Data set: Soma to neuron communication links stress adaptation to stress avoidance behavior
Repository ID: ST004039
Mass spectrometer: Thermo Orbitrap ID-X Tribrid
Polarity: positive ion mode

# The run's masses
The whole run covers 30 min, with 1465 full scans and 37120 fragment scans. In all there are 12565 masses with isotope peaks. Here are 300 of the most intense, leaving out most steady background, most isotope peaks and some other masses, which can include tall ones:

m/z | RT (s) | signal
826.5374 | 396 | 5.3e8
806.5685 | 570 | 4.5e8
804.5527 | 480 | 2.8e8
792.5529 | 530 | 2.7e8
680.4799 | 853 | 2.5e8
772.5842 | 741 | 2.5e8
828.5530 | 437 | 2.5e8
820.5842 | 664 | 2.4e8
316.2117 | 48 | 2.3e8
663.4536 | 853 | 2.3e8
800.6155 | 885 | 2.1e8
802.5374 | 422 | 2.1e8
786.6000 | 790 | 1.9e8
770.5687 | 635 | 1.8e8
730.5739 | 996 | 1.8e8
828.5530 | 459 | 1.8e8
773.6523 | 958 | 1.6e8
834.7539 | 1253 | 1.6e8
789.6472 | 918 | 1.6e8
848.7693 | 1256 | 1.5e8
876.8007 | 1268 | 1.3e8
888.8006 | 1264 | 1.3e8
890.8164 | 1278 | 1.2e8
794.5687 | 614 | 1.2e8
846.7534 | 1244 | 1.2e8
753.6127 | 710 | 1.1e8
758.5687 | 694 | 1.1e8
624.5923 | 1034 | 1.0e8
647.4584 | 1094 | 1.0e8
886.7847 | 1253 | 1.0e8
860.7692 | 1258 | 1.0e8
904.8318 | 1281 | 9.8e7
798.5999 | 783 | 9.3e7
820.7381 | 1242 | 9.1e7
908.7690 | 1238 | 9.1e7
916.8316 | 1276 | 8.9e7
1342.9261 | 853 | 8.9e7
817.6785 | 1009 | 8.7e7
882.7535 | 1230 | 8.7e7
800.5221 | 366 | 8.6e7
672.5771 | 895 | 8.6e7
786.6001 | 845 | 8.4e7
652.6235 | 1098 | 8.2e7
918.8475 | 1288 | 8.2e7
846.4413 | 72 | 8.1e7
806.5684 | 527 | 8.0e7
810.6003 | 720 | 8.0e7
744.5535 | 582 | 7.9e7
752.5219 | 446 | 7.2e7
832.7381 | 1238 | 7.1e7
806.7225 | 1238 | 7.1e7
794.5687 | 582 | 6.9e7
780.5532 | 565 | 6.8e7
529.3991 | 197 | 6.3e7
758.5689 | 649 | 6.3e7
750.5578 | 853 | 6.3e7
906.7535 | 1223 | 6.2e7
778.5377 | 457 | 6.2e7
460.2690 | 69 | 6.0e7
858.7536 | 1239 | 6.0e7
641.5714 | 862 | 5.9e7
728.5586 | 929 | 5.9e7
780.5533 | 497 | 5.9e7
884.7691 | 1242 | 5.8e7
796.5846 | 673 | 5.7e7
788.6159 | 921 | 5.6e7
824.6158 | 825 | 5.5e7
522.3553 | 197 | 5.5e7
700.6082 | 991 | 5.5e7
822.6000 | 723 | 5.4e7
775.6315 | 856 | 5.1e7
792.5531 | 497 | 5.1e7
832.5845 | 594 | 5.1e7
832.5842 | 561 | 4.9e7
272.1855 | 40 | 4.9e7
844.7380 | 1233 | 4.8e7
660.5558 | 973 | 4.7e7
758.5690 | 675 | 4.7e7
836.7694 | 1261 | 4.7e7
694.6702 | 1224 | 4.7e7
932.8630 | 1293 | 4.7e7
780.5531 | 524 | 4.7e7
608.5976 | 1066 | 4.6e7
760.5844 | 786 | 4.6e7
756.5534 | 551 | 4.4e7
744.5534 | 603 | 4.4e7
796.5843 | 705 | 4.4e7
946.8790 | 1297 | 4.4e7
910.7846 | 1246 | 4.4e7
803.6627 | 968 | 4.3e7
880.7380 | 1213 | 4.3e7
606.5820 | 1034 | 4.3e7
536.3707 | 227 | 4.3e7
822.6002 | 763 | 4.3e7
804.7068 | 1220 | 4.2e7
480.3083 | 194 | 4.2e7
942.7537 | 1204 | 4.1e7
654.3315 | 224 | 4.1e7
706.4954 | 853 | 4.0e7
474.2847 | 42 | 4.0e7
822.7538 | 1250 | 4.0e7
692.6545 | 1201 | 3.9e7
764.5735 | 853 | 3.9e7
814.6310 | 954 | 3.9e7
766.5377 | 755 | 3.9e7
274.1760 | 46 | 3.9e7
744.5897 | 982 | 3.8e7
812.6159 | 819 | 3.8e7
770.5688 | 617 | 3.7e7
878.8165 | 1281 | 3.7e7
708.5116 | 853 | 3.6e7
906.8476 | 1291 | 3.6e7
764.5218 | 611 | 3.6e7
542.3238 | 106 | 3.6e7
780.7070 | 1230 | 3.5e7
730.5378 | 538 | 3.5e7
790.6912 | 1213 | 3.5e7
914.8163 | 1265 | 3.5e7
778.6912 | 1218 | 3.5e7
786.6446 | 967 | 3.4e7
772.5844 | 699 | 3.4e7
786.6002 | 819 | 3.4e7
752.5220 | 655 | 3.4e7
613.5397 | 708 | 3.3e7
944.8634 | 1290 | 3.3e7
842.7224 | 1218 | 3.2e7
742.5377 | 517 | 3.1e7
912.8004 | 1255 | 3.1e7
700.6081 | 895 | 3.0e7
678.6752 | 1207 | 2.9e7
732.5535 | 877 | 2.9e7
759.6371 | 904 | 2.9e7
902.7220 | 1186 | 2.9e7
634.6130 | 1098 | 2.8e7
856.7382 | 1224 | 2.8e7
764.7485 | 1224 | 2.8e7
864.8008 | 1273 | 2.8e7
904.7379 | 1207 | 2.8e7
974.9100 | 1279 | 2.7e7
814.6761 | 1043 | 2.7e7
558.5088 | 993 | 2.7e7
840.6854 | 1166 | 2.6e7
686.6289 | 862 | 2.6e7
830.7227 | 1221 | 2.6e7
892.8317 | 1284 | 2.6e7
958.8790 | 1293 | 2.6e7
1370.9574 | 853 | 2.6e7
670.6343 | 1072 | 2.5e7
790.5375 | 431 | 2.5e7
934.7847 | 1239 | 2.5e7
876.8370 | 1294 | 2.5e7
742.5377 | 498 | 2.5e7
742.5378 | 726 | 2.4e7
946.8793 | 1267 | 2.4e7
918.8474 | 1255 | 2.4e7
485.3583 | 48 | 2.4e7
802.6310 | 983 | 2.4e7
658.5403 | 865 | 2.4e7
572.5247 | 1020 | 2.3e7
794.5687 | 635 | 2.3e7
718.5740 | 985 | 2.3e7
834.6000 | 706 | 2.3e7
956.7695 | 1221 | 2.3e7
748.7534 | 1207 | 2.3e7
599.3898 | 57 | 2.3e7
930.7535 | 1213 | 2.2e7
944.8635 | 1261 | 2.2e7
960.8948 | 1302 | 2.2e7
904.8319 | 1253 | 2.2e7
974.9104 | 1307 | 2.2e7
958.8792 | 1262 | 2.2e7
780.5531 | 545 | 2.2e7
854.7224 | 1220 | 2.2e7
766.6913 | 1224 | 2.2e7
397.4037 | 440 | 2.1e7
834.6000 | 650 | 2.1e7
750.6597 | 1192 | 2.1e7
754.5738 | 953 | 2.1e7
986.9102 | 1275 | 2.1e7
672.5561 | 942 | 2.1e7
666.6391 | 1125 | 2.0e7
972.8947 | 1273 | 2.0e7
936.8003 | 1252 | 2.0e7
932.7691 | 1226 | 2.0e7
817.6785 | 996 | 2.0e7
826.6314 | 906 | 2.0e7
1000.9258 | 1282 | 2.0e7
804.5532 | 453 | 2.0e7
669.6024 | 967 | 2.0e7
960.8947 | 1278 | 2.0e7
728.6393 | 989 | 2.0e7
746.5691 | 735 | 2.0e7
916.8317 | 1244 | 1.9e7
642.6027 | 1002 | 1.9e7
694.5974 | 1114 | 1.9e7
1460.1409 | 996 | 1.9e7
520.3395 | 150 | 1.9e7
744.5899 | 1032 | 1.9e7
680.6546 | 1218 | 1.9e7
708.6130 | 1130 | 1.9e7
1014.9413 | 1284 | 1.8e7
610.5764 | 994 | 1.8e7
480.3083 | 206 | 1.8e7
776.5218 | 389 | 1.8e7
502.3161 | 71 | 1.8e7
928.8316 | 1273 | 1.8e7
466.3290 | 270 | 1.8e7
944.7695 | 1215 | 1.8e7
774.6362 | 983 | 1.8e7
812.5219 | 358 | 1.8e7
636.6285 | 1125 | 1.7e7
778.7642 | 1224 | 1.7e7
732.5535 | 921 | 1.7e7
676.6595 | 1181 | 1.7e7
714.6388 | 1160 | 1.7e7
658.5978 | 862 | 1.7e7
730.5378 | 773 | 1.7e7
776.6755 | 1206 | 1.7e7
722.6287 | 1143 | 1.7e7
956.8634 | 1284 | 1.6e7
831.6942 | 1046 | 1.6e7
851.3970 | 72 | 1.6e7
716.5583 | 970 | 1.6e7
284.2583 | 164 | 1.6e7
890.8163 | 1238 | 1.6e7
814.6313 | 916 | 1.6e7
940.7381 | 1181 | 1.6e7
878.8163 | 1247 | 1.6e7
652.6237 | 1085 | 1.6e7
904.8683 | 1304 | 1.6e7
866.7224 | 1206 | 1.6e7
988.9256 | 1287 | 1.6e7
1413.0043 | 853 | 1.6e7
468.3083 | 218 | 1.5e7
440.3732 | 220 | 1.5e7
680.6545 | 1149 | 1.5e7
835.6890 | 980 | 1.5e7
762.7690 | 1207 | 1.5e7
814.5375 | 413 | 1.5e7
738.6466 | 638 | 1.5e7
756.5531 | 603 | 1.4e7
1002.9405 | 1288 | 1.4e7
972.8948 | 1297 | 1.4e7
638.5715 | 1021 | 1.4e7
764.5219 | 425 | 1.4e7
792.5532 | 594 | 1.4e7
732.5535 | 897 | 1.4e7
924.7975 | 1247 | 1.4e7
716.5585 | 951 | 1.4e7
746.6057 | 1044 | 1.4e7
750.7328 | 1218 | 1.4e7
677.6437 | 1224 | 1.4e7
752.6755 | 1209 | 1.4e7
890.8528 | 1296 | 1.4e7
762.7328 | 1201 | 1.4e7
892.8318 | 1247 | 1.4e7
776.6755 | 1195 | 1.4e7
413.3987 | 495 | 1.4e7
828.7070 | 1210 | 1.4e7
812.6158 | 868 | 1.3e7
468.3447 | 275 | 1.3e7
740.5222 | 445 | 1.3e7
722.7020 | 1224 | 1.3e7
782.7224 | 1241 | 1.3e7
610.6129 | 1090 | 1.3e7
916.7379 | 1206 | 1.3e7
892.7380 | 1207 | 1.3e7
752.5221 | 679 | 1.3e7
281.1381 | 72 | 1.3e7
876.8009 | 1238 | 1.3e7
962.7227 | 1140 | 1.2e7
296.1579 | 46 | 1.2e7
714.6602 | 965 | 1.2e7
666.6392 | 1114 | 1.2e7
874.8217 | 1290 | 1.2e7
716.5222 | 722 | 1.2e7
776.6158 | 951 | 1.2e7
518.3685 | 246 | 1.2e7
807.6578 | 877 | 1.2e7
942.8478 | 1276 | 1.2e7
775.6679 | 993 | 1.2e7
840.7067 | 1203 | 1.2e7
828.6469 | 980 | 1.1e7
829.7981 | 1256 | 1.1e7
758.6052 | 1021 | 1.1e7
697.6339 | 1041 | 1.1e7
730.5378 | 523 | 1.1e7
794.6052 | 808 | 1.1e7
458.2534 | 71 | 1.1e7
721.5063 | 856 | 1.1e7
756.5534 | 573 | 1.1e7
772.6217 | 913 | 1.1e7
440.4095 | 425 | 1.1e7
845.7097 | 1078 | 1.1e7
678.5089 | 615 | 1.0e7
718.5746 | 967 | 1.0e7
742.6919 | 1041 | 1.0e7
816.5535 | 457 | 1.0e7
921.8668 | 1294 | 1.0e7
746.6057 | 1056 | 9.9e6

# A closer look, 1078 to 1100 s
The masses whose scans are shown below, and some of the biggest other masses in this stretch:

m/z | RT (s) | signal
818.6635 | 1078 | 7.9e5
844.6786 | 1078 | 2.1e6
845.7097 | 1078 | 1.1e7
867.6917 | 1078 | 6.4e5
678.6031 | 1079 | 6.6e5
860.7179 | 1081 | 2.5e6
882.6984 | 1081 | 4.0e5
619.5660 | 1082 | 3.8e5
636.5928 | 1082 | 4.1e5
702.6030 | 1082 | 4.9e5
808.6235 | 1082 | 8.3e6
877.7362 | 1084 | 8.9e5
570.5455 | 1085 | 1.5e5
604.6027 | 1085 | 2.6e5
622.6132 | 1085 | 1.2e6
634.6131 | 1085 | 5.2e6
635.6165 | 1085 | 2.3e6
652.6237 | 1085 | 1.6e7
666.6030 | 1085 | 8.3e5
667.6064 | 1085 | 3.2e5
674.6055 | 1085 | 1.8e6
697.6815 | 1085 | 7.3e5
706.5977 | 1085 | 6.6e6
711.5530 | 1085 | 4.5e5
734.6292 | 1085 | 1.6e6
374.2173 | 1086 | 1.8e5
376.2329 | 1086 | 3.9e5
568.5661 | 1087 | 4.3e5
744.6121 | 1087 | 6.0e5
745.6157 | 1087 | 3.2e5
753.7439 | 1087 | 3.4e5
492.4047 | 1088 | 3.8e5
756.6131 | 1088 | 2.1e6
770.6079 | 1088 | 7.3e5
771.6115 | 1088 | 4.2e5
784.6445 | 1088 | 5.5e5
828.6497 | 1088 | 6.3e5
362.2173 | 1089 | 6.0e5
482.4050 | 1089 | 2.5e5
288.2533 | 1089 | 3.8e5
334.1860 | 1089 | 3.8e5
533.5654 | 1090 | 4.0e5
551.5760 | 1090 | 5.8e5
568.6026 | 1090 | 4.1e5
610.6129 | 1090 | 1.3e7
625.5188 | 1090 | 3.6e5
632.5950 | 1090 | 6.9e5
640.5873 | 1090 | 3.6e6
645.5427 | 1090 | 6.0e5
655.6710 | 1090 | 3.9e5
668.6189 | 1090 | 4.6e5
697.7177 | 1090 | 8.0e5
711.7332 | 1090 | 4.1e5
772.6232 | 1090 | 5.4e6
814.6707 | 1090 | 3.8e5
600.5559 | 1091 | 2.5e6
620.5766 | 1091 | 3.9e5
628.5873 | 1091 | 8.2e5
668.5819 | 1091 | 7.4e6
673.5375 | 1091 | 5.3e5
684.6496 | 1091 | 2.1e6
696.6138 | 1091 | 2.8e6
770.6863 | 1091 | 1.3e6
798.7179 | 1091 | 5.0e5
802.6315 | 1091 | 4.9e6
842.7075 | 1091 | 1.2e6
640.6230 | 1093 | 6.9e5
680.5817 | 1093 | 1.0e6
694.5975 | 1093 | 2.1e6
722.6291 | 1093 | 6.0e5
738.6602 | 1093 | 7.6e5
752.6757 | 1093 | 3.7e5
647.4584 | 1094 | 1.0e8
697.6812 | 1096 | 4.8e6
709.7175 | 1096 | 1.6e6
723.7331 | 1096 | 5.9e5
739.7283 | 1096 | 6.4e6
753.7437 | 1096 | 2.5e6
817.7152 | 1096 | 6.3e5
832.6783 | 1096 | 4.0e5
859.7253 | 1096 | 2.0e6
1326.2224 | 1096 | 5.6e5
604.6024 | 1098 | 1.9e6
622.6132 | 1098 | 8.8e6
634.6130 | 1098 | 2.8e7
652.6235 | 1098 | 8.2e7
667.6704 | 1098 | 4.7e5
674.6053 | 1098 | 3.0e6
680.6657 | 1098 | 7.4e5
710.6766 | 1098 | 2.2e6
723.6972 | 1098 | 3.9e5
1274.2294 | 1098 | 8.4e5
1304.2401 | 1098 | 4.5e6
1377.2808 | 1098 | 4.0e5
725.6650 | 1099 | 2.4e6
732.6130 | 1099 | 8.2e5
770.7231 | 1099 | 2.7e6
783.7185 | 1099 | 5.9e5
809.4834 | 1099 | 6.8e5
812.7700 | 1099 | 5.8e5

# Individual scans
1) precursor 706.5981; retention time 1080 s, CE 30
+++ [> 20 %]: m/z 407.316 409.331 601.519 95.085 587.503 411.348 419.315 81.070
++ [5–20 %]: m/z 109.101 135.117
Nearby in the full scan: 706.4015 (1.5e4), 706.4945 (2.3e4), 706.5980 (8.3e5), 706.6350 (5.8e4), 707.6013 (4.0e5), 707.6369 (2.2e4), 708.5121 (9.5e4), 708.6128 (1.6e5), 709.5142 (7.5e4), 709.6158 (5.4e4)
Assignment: Ion formula probably C43H80NO6+.
Peak formulas, by exact mass: m/z 81.070 C6H9+ | m/z 95.085 C7H11+ | m/z 109.101 C8H13+ | m/z 135.117 C10H15+ | m/z 407.316 C25H43O4+ | m/z 409.331 C25H45O4+ | m/z 419.315 C26H43O4+ | m/z 587.503 C38H67O4+ | m/z 601.519 C39H69O4+

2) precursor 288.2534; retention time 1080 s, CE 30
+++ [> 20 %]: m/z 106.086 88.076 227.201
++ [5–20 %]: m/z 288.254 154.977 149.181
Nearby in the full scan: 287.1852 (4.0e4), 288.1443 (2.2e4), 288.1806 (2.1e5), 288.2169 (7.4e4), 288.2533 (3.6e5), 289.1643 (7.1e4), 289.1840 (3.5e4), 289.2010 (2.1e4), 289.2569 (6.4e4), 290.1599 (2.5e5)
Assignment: Lauryl diethanolamide, CCCCCCCCCCCC(=O)N(CCO)CCO or a close isomer (C16H33NO3, [M+H]+). Confidence 0.99.
Possible structures for C16H33NO3 [M+H]+ (probability): Lauryl diethanolamide, CCCCCCCCCCCC(=O)N(CCO)CCO (0.16) | not listed (0.84)
Peak formulas, by exact mass: m/z 88.076 C4H10NO+ | m/z 106.086 C4H12NO2+ | m/z 227.201 C14H27O2+ | m/z 288.254 C16H34NO3+ precursor

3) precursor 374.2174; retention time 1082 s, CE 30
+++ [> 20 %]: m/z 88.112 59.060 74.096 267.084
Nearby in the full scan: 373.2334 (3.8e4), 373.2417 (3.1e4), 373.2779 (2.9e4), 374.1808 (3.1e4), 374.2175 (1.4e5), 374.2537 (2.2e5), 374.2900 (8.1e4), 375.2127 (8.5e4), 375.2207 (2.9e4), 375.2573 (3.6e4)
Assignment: Ion formula probably C18H32NO7+. This scan alone may not settle the call. Confidence 0.70. The spectrum may be mixed.
Peak formulas, by exact mass: m/z 74.096 C4H12N+ | m/z 88.112 C5H14N+

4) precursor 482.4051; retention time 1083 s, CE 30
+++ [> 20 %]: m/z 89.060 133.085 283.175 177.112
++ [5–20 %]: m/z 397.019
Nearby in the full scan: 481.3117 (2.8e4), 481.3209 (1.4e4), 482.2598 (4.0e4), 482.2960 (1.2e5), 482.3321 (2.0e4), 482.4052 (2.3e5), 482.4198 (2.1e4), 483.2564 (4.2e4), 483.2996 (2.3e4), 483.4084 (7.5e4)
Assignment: [M+NH4]+ of C25H52O7; a weak lead is CCCCCCCCCCCCCOCCOCCOCCOCCOCCOCCO or something close to it. Confidence 0.52.
Possible structures for C25H52O7 [M+NH4]+ (probability): CCCCCCCCCCCCCOCCOCCOCCOCCOCCOCCO (0.45) | not listed (0.55)
Peak formulas, by exact mass: m/z 283.175 C12H27O7+

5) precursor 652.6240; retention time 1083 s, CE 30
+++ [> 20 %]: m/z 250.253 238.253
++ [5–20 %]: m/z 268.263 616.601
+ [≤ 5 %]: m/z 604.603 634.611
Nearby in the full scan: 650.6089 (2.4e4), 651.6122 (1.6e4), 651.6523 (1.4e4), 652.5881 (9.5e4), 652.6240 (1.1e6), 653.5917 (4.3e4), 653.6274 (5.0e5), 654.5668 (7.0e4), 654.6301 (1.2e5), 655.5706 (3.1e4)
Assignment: The ion is C41H82NO4+. Confidence 1.00.
Peak formulas, by exact mass: m/z 238.253 C16H32N+ | m/z 250.253 C17H32N+ | m/z 268.263 C17H34NO+ | m/z 604.603 C40H78NO2+ | m/z 616.601 C41H78NO2+ | m/z 634.611 C41H80NO3+

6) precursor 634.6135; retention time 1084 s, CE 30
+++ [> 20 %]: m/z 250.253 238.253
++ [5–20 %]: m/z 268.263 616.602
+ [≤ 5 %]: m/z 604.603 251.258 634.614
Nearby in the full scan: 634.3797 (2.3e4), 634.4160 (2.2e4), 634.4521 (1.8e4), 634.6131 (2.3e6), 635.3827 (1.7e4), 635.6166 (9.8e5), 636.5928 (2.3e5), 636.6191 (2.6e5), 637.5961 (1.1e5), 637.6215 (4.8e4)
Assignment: Comes out with scan 5, and the two masses fit one molecule, C41H81NO4, as [M+H]+ there and [M+H-H2O]+ here. That would make the ion C41H80NO3+.
Peak formulas, by exact mass: m/z 238.253 C16H32N+ | m/z 250.253 C17H32N+ | m/z 268.263 C17H34NO+ | m/z 616.602 C41H78NO2+ | m/z 634.614 C41H80NO3+ precursor

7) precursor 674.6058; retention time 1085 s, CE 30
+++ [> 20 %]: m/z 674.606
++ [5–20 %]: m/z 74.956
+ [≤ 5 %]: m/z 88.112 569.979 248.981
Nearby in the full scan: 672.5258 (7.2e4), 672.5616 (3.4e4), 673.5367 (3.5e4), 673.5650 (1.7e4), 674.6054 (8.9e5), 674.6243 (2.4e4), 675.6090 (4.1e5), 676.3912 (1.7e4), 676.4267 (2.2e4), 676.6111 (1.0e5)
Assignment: Comes out with scan 5, and together they fit one molecule, C41H81NO4, as [M+H]+ there and [M+Na]+ here. That would make the ion C41H81NNaO4+.

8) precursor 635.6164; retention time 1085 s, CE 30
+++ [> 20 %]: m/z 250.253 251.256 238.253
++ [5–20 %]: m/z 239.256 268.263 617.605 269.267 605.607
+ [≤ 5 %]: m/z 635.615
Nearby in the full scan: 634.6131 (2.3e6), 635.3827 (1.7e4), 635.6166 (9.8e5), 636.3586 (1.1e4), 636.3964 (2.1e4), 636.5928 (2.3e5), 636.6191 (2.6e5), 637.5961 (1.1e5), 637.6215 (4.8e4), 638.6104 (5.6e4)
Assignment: A weak lead: Cer 41:2;O2, C41H79NO3, [M+H]+. The selected precursor is its M+1 isotope peak. Confidence 0.89.

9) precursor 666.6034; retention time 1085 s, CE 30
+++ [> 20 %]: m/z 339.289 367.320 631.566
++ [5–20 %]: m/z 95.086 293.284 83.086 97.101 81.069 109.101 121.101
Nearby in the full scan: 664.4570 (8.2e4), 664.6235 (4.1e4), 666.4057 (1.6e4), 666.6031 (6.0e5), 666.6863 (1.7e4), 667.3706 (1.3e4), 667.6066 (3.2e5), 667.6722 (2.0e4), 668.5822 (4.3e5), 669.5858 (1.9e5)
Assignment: DG 18:1_20:1, C41H76O5, [M+NH4]+; diacylglycerol by its class-specific fragments.
Peak formulas, by exact mass: m/z 81.069 C6H9+ | m/z 83.086 C6H11+ | m/z 95.086 C7H11+ | m/z 97.101 C7H13+ | m/z 109.101 C8H13+ | m/z 121.101 C9H13+ | m/z 293.284 C20H37O+ | m/z 339.289 C21H39O3+ | m/z 367.320 C23H43O3+ | m/z 631.566 C41H75O4+

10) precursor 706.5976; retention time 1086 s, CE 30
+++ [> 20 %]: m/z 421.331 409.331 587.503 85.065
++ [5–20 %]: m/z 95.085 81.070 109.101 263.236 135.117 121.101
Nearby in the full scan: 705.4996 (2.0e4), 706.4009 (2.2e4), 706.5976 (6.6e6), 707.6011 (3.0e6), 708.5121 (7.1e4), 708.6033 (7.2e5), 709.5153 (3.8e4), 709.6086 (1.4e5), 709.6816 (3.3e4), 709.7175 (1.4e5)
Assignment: Ion formula probably C43H80NO6+.
Peak formulas, by exact mass: m/z 81.070 C6H9+ | m/z 85.065 C5H9O+ | m/z 95.085 C7H11+ | m/z 109.101 C8H13+ | m/z 121.101 C9H13+ | m/z 135.117 C10H15+ | m/z 263.236 C18H31O+ | m/z 409.331 C25H45O4+ | m/z 421.331 C26H45O4+ | m/z 587.503 C38H67O4+

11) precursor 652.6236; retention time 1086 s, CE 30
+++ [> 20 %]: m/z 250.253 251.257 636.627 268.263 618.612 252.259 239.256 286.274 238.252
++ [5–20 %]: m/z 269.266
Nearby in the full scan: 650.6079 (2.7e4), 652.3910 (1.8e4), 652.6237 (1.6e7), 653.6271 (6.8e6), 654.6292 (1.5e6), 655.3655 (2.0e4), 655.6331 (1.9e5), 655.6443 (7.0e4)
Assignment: [M+H]+ of Cer 41:1;O3, C41H81NO4.

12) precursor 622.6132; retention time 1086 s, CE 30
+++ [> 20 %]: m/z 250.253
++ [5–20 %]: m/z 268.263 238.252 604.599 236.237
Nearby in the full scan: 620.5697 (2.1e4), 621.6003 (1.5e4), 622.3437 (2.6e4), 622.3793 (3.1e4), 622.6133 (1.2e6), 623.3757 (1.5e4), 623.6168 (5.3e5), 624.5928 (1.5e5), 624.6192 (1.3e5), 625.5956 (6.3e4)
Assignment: Ion C40H80NO3+, likely [M+H]+ of C40H79NO3; structure open. Confidence 0.99.
Peak formulas, by exact mass: m/z 236.237 C16H30N+ | m/z 238.252 C16H32N+ | m/z 250.253 C17H32N+ | m/z 268.263 C17H34NO+

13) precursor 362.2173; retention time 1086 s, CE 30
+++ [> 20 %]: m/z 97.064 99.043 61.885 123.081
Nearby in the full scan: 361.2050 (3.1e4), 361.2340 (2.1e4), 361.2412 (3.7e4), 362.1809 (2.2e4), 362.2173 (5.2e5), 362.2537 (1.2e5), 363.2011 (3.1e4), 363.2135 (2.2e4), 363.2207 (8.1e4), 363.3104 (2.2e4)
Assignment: Ion formula probably C17H32NO7+. Confidence 0.52.
Possible structures for C17H28O7 [M+NH4]+ (probability): [6-oxo-6-(2-prop-2-enoyloxyethoxy)hexyl] 6-hydroxyhexanoate, C=CC(=O)OCCOC(=O)CCCCCOC(=O)CCCCCO (0.44) | not listed (0.56)
Peak formulas, by exact mass: m/z 97.064 C6H9O+ | m/z 99.043 C5H7O2+

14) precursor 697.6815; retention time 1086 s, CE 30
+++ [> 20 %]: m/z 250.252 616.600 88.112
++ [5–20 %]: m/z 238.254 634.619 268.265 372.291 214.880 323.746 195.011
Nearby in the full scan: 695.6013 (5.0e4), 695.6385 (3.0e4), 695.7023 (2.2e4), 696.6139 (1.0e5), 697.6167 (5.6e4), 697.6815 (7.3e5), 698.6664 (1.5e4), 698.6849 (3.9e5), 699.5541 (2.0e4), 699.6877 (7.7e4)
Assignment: Ion C43H89N2O4+, likely [M+NH4]+ of C43H85NO4; structure open. This scan alone may not settle the call. Confidence 0.74.
Peak formulas, by exact mass: m/z 88.112 C5H14N+ | m/z 250.252 C17H32N+ | m/z 616.600 C41H78NO2+

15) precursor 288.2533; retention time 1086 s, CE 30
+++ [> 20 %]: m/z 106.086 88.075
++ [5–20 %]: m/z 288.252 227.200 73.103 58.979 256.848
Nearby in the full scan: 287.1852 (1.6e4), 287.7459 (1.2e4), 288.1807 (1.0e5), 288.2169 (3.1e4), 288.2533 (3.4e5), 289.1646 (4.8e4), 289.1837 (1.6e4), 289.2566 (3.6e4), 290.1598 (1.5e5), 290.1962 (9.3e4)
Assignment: Lauryl diethanolamide, CCCCCCCCCCCC(=O)N(CCO)CCO or a close isomer (C16H33NO3, [M+H]+). Confidence 0.98.
Possible structures for C16H33NO3 [M+H]+ (probability): Lauryl diethanolamide, CCCCCCCCCCCC(=O)N(CCO)CCO (0.16) | not listed (0.84)
Peak formulas, by exact mass: m/z 88.075 C4H10NO+ | m/z 106.086 C4H12NO2+ | m/z 227.200 C14H27O2+ | m/z 288.252 C16H34NO3+ precursor

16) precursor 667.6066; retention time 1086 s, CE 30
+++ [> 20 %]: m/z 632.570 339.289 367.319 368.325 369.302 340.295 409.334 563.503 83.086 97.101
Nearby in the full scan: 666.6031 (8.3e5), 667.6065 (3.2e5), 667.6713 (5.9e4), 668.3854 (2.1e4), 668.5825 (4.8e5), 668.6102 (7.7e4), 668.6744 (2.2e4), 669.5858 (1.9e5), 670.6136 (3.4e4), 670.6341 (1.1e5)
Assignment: The ion is C41H80NO5+. The selected precursor is its M+1 isotope peak.

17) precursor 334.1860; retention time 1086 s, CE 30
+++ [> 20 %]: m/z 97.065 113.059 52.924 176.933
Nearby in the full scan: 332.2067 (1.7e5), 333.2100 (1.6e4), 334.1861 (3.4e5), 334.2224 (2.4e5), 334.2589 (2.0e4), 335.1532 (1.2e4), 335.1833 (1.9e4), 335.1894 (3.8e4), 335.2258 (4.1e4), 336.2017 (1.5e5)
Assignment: Ion C15H28NO7+, likely [M+NH4]+ of C15H24O7; structure open. This scan alone may not settle the call. Confidence 0.75.
Peak formulas, by exact mass: m/z 97.065 C6H9O+ | m/z 113.059 C6H9O2+

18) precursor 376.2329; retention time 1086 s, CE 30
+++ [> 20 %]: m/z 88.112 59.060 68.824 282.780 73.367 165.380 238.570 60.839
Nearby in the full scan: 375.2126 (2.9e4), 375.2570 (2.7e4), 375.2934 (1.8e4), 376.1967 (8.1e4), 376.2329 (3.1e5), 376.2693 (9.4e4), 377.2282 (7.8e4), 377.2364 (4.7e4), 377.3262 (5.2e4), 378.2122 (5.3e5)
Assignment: Ion formula probably C18H34NO7+. This ion alone may not settle the call. Much of the strong signal is not assigned to this ion.

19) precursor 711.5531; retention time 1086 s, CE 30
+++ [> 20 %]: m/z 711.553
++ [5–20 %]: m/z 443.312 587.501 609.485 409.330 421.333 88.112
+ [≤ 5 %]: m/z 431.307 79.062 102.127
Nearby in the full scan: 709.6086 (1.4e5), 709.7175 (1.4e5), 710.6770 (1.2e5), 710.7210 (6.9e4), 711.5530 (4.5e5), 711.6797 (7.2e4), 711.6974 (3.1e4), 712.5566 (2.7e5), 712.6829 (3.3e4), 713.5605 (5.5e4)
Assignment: Ion formula probably C43H76NaO6+.
Peak formulas, by exact mass: m/z 409.330 C25H45O4+ | m/z 443.312 C26H44NaO4+ | m/z 711.553 C43H76NaO6+ precursor

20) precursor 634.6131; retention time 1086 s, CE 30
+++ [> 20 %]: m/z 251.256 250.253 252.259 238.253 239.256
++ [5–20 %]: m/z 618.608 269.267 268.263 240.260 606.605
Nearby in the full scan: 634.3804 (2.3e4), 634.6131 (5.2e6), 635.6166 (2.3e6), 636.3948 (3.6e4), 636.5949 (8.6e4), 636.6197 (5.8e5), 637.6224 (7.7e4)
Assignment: Comes out with scan 11, and the two masses fit one molecule, C41H81NO4, as [M+H]+ there and [M+H-H2O]+ here. So this ion is probably C41H80NO3+.

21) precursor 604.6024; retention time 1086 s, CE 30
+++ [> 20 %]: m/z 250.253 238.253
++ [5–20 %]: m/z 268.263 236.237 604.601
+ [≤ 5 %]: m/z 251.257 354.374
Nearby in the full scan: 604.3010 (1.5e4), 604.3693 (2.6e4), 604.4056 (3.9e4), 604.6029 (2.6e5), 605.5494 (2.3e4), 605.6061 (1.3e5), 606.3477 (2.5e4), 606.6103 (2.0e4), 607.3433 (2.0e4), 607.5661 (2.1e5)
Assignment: Comes out with scan 12, and the two masses fit one molecule, C40H79NO3, as [M+H]+ there and [M+H-H2O]+ here. [M+H-H2O]+ of Cer 40:1;O2, C40H79NO3. Confidence 0.95.
Peak formulas, by exact mass: m/z 236.237 C16H30N+ | m/z 238.253 C16H32N+ | m/z 250.253 C17H32N+ | m/z 268.263 C17H34NO+ | m/z 604.601 C40H78NO2+ precursor

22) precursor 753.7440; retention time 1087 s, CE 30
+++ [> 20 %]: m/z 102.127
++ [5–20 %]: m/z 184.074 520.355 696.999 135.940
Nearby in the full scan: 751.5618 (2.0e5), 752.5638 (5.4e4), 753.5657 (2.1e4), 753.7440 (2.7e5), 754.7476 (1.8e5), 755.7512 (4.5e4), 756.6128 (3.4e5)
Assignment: Low-mass fragments fit 102.127 C6H16N+. Tentative formulas, best first: C47H97N2O4+, score 0.13. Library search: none.

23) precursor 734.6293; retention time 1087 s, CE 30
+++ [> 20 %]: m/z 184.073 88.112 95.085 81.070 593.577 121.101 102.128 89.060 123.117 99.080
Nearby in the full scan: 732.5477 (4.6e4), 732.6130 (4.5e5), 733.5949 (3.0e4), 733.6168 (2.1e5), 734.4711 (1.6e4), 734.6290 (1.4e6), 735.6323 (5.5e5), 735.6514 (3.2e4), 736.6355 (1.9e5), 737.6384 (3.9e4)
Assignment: Low-mass fragments fit 123.117 C9H15+, 121.101 C9H13+, 102.128 C6H16N+, 99.080 C6H11O+, 95.085 C7H11+, 89.060 C4H9O2+, 88.112 C5H14N+, 81.070 C6H9+. No confident formula. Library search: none.

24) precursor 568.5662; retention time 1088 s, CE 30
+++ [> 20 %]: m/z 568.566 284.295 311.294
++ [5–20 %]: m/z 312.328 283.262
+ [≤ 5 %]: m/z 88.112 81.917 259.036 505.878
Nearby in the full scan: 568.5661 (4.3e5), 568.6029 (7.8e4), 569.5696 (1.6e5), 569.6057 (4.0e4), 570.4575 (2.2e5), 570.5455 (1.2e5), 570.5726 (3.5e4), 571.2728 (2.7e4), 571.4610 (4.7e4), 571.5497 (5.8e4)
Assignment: The ion is C36H74NO3+. Confidence 0.99.
Peak formulas, by exact mass: m/z 283.262 C18H35O2+ | m/z 284.295 C18H38NO+ | m/z 311.294 C20H39O2+ | m/z 568.566 C36H74NO3+ precursor

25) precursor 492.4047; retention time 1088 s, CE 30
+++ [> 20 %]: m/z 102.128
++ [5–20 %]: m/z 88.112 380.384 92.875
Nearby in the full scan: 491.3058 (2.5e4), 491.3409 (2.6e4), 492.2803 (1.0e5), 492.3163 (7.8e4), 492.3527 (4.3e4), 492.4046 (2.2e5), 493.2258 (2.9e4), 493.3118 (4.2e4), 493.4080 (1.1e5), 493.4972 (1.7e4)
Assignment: Ion formula probably C30H54NO4+. Confidence 0.79. The spectrum may be mixed.
Peak formulas, by exact mass: m/z 88.112 C5H14N+ | m/z 102.128 C6H16N+

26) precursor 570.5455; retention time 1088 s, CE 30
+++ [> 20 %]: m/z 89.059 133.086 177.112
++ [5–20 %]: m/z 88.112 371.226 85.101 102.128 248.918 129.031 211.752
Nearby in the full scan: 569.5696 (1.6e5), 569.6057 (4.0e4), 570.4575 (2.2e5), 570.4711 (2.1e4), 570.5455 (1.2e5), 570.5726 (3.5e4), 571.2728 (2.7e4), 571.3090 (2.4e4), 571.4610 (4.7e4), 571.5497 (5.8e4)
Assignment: Ion formula probably C35H72NO4+. This ion alone may not settle the call. Confidence 0.76. The spectrum may be mixed.
Peak formulas, by exact mass: m/z 85.101 C6H13+

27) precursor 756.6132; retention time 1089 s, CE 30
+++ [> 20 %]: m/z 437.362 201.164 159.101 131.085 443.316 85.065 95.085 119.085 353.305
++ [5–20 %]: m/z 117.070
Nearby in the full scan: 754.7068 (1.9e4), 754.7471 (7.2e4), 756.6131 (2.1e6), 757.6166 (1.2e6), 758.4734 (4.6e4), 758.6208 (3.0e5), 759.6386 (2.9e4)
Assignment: Ion formula probably C47H82NO6+.
Peak formulas, by exact mass: m/z 85.065 C5H9O+ | m/z 95.085 C7H11+ | m/z 117.070 C9H9+ | m/z 119.085 C9H11+ | m/z 131.085 C10H11+ | m/z 159.101 C8H15O3+ | m/z 201.164 C15H21+ | m/z 353.305 C22H41O3+ | m/z 437.362 C27H49O4+ | m/z 443.316 C28H43O4+

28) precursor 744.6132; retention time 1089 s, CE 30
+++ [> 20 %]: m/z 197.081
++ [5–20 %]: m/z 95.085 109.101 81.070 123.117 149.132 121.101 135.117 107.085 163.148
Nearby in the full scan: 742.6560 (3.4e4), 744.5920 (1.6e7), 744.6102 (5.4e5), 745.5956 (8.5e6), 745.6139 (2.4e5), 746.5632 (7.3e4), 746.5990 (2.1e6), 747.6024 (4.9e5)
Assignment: Ion C46H82NO6+, likely [M+NH4]+ of C46H78O6; structure open. Confidence 0.89. The spectrum may be mixed.
Peak formulas, by exact mass: m/z 81.070 C6H9+ | m/z 95.085 C7H11+ | m/z 107.085 C8H11+ | m/z 109.101 C8H13+ | m/z 121.101 C9H13+ | m/z 123.117 C9H15+ | m/z 135.117 C10H15+ | m/z 149.132 C11H17+ | m/z 163.148 C12H19+ | m/z 197.081 C10H13O4+

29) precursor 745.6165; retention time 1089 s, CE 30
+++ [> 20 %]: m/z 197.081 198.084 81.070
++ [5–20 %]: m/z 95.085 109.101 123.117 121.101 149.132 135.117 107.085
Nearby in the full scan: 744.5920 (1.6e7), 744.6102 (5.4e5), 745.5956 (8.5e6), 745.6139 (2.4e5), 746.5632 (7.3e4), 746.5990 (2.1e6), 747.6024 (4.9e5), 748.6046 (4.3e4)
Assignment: Ion C46H82NO6+, likely [M+NH4]+ of C46H78O6; structure open. The selected precursor is its M+1 isotope peak. Confidence 0.83. The spectrum may be mixed.

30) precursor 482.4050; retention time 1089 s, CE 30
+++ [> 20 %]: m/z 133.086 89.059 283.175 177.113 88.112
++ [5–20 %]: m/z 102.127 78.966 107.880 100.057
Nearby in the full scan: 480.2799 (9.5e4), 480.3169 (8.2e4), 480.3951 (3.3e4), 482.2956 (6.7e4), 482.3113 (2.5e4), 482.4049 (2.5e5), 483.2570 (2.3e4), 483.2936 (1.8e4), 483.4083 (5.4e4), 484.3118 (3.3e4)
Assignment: The ion is C25H56NO7+. Confidence 0.98.
Peak formulas, by exact mass: m/z 283.175 C12H27O7+

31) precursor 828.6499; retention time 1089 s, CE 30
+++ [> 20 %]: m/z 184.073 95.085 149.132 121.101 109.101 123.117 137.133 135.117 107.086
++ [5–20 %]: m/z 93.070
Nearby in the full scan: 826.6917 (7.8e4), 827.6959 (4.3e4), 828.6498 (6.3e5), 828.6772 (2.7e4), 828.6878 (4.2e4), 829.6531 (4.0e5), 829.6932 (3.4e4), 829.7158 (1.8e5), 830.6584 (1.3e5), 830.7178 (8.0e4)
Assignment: The ion is C47H91NO8P+. This scan alone may not settle the call. Confidence 0.93.
Peak formulas, by exact mass: m/z 93.070 C7H9+ | m/z 95.085 C7H11+ | m/z 107.086 C8H11+ | m/z 109.101 C8H13+ | m/z 121.101 C9H13+ | m/z 123.117 C9H15+ | m/z 135.117 C10H15+ | m/z 137.133 C10H17+ | m/z 149.132 C11H17+ | m/z 184.073 C5H15NO4P+

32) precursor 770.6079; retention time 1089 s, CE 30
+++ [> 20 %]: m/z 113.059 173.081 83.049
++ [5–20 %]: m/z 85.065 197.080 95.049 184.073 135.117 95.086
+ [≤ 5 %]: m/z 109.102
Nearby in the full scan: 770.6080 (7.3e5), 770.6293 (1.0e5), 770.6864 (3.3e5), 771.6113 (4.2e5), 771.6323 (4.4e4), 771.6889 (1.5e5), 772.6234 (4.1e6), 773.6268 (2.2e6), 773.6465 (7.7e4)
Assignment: Low-mass fragments fit 173.081 C8H13O4+, 135.117 C10H15+, 113.059 C6H9O2+, 95.049 C6H7O+, 85.065 C5H9O+, 83.049 C5H7O+. No confident formula. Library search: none.

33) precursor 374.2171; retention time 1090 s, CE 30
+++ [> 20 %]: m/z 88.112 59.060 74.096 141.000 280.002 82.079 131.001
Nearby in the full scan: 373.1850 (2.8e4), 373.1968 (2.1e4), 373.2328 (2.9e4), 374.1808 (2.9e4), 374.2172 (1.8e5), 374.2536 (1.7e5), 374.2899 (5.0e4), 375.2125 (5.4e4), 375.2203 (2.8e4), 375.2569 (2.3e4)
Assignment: Ion formula probably C18H32NO7+. This scan alone may not settle the call. The spectrum may be mixed.

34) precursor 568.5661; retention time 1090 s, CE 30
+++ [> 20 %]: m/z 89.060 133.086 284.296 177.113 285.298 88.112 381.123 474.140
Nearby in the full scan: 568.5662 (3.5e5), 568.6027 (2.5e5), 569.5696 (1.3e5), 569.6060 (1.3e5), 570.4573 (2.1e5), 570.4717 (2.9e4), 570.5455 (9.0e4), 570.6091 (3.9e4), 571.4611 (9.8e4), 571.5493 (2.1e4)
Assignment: The ion is C36H74NO3+. This scan alone may not settle the call. Confidence 0.97.
Peak formulas, by exact mass: m/z 88.112 C5H14N+

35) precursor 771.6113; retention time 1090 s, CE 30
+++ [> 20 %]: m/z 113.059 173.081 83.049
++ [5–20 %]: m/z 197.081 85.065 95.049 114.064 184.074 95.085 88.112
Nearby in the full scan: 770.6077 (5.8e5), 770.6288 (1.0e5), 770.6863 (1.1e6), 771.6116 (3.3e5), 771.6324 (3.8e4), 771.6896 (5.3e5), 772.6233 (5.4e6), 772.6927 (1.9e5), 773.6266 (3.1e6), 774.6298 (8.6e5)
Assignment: Ion formula probably C46H84NaO7+. The spectrum may be mixed.
Peak formulas, by exact mass: m/z 83.049 C5H7O+ | m/z 85.065 C5H9O+ | m/z 95.049 C6H7O+ | m/z 95.085 C7H11+ | m/z 113.059 C6H9O2+ | m/z 173.081 C8H13O4+ | m/z 197.081 C10H13O4+

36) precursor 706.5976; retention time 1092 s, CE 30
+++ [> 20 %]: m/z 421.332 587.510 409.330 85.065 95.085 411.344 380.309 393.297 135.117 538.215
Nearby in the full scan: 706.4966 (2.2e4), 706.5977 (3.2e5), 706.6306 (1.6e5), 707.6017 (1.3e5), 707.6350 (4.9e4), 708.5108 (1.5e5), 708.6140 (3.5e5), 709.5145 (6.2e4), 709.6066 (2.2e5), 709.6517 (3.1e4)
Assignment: The ion is C43H80NO6+. Confidence 0.99.
Peak formulas, by exact mass: m/z 85.065 C5H9O+ | m/z 95.085 C7H11+ | m/z 135.117 C10H15+ | m/z 409.330 C25H45O4+ | m/z 421.332 C26H45O4+

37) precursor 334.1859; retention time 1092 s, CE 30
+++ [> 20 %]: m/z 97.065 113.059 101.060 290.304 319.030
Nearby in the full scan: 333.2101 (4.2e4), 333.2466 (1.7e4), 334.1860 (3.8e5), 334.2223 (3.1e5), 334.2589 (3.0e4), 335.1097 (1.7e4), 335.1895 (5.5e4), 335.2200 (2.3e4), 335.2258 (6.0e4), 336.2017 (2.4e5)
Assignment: Ion formula probably C15H28NO7+. Confidence 0.79.
Peak formulas, by exact mass: m/z 97.065 C6H9O+ | m/z 101.060 C5H9O2+ | m/z 113.059 C6H9O2+

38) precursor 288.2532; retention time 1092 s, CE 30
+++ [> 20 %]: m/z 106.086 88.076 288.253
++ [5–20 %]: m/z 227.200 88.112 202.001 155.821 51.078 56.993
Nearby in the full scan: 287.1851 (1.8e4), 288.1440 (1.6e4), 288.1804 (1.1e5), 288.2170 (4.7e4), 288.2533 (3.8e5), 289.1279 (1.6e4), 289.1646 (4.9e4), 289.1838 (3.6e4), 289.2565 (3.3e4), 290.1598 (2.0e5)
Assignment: Lauryl diethanolamide, CCCCCCCCCCCC(=O)N(CCO)CCO or a close isomer (C16H33NO3, [M+H]+). Confidence 0.97. Likely class: Fatty Acyls.
Possible structures for C16H33NO3 [M+H]+ (probability): Lauryl diethanolamide, CCCCCCCCCCCC(=O)N(CCO)CCO (0.16) | not listed (0.84)
Peak formulas, by exact mass: m/z 88.076 C4H10NO+ | m/z 88.112 C5H14N+ | m/z 106.086 C4H12NO2+ | m/z 227.200 C14H27O2+ | m/z 288.253 C16H34NO3+ precursor

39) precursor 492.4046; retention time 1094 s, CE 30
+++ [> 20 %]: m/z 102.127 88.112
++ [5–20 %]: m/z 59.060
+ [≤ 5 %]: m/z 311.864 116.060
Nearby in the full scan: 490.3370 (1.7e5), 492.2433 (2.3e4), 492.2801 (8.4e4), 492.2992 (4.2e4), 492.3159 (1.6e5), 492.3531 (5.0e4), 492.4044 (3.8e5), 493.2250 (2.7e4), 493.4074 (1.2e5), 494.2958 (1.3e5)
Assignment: Ion formula probably C30H54NO4+. Confidence 0.65.
Peak formulas, by exact mass: m/z 88.112 C5H14N+ | m/z 102.127 C6H16N+

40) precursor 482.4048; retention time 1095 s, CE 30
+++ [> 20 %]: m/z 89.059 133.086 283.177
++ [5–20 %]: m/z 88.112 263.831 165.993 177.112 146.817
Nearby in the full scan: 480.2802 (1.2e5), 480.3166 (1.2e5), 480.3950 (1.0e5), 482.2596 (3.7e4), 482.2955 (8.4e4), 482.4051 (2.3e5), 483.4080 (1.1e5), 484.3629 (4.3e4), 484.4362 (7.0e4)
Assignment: Ion C25H56NO7+, likely [M+NH4]+ of C25H52O7; structure open. Confidence 0.92.
Possible structures for C25H52O7 [M+NH4]+ (probability): CCCCCCCCCCCCCOCCOCCOCCOCCOCCOCCO (0.28) | CCCCCCCCCCCC(C)OCCOCCOCCOCCOCCOCCO (in silico) (0.06) | not listed (0.66)

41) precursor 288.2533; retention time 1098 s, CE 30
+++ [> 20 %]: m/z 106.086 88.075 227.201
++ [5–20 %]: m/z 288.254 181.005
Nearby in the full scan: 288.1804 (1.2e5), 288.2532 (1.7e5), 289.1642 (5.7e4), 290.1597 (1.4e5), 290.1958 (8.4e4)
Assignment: Lauryl diethanolamide, CCCCCCCCCCCC(=O)N(CCO)CCO or a close isomer (C16H33NO3, [M+H]+). Confidence 0.99.
Possible structures for C16H33NO3 [M+H]+ (probability): Lauryl diethanolamide, CCCCCCCCCCCC(=O)N(CCO)CCO (0.16) | not listed (0.84)
Peak formulas, by exact mass: m/z 88.075 C4H10NO+ | m/z 106.086 C4H12NO2+ | m/z 227.201 C14H27O2+ | m/z 288.254 C16H34NO3+ precursor

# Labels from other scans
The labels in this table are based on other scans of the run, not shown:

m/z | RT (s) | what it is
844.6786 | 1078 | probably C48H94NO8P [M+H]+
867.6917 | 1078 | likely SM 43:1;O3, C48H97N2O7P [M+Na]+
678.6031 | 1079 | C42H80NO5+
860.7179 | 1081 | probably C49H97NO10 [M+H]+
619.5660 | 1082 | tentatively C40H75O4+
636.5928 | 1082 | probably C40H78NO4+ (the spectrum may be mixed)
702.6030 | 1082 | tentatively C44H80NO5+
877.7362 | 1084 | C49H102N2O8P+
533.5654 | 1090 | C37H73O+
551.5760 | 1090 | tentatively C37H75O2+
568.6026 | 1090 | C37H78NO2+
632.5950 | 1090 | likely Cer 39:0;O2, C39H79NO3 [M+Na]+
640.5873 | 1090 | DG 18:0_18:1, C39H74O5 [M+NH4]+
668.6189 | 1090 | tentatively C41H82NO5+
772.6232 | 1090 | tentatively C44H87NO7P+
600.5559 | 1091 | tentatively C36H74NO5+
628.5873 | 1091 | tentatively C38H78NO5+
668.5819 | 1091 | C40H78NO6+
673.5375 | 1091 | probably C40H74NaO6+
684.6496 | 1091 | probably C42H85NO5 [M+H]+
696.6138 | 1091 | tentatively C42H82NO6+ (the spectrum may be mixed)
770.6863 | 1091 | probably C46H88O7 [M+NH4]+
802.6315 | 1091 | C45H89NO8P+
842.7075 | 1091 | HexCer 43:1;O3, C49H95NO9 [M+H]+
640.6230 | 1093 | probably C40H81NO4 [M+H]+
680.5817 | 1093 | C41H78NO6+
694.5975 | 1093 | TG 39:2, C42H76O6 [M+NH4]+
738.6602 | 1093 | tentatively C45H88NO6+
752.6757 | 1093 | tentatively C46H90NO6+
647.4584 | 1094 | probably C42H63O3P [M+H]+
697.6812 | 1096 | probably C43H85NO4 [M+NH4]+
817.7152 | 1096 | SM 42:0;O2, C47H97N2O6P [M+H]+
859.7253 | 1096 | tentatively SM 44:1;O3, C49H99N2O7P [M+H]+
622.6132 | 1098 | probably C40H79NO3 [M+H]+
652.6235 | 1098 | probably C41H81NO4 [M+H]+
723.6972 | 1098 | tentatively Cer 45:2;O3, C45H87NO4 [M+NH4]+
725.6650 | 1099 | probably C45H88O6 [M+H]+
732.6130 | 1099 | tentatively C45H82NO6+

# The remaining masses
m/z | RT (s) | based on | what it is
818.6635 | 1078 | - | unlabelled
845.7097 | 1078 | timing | probably [M+H]+ of the molecule that gives 867.6917 (likely SM 43:1;O3)
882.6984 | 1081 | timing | probably [M+Na]+ of the molecule that gives 860.7179 (C49H97NO10)
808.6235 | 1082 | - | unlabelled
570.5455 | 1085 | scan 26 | tentatively C35H72NO4+ (the spectrum may be mixed)
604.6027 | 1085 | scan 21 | Cer 40:1;O2, C40H79NO3 [M+H-H2O]+
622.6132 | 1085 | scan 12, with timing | probably [M+H]+ of the molecule that gives 604.6027 (Cer 40:1;O2)
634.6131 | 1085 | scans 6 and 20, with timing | probably [M+H-H2O]+ of the molecule that gives 652.6237 (likely Cer 41:1;O3)
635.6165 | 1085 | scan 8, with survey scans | probably an isotope peak of 634.6131
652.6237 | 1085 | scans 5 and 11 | likely Cer 41:1;O3, C41H81NO4 [M+H]+
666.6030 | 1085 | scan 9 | DG 18:1_20:1, C41H76O5 [M+NH4]+
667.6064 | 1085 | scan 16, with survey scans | probably an isotope peak of 666.6030
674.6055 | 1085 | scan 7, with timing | probably [M+Na]+ of the molecule that gives 652.6237 (likely Cer 41:1;O3)
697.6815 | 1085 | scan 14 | probably C43H85NO4 [M+NH4]+
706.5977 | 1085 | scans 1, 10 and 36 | tentatively C43H80NO6+
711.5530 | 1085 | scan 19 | tentatively C43H76NaO6+
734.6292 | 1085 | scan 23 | unlabelled
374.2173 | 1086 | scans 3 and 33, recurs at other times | tentatively C18H32NO7+ (the spectrum may be mixed) (perhaps background, or a peak's tail)
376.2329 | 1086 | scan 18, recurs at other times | tentatively C18H34NO7+ (the spectrum may be mixed) (perhaps background, or a peak's tail)
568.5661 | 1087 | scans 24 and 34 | C36H74NO3+
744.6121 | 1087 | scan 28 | probably C46H78O6 [M+NH4]+ (the spectrum may be mixed)
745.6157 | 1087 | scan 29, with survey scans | probably an isotope peak of 744.6121
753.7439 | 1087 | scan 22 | unlabelled
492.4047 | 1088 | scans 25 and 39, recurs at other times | tentatively C30H54NO4+ (the spectrum may be mixed) (perhaps background, or a peak's tail)
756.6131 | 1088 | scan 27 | tentatively C47H82NO6+
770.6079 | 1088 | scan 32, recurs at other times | unlabelled (perhaps background, or a peak's tail)
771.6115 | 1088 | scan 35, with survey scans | probably an isotope peak of 770.6079, and not the ion that its scan alone suggests
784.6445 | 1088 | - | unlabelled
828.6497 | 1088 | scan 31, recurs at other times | probably C47H91NO8P+ (perhaps background, or a peak's tail)
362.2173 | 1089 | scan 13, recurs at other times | tentatively C17H32NO7+ (perhaps background, or a peak's tail)
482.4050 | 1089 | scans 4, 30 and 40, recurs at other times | tentatively CCCCCCCCCCCCCOCCOCCOCCOCCOCCOCCO or an isomer, C25H52O7 [M+NH4]+, usually a lab contaminant (perhaps background, or a peak's tail)
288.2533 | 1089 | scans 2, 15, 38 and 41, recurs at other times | Lauryl diethanolamide or an isomer, C16H33NO3 [M+H]+, usually a lab contaminant (perhaps background, or a peak's tail)
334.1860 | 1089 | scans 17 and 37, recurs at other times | probably C15H24O7 [M+NH4]+ (perhaps background, or a peak's tail)
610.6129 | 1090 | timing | probably [M+H]+ of the molecule that gives 632.5950 (likely Cer 39:0;O2)
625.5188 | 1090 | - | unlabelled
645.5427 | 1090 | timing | probably [M+Na]+ of the molecule that gives 640.5873 (DG 18:0_18:1)
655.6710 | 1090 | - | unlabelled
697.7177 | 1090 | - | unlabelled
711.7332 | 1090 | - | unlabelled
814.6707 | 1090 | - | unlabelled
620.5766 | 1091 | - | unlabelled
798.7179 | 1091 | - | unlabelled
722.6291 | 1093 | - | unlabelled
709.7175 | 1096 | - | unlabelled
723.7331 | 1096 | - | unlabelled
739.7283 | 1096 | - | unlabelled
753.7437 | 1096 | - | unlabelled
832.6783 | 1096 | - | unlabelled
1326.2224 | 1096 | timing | probably [2M+Na]+ of the molecule that gives 652.6235 (C41H81NO4)
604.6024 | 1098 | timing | probably [M+H-H2O]+ of the molecule that gives 622.6132 (C40H79NO3)
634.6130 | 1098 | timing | probably [M+H-H2O]+ of the molecule that gives 652.6235 (C41H81NO4)
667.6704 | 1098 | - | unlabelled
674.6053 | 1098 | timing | probably [M+Na]+ of the molecule that gives 652.6235 (C41H81NO4)
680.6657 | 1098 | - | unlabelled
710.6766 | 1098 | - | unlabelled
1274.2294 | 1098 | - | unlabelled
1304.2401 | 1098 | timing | probably [2M+H]+ of the molecule that gives 652.6235 (C41H81NO4)
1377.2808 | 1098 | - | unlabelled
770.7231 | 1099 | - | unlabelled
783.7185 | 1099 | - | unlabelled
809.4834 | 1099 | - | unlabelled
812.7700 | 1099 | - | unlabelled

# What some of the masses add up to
- At 1078 s, 2 masses probably come from one molecule, likely SM 43:1;O3 (C48H97N2O7P): 867.6917 [M+Na]+ and 845.7097 [M+H]+.
- At 1081 s, 2 masses probably come from one molecule, C49H97NO10: 860.7179 [M+H]+ and 882.6984 [M+Na]+.
- At 1085 s, 3 masses probably come from one molecule, likely Cer 41:1;O3 (C41H81NO4): 652.6237 [M+H]+, 674.6055 [M+Na]+ and 634.6131 [M+H-H2O]+.
- At 1085 s, 2 masses probably come from one molecule, Cer 40:1;O2 (C40H79NO3): 604.6027 [M+H-H2O]+ and 622.6132 [M+H]+.
- At 1090 s, 2 masses probably come from one molecule, DG 18:0_18:1 (C39H74O5): 640.5873 [M+NH4]+ and 645.5427 [M+Na]+.
- At 1090 s, 2 masses probably come from one molecule, likely Cer 39:0;O2 (C39H79NO3): 632.5950 [M+Na]+ and 610.6129 [M+H]+.
- At 1098 s, 5 masses probably come from one molecule, C41H81NO4: 652.6235 [M+H]+, 674.6053 [M+Na]+, 634.6130 [M+H-H2O]+, 1304.2401 [2M+H]+ and 1326.2224 [2M+Na]+.
- At 1098 s, 2 masses probably come from one molecule, C40H79NO3: 622.6132 [M+H]+ and 604.6024 [M+H-H2O]+.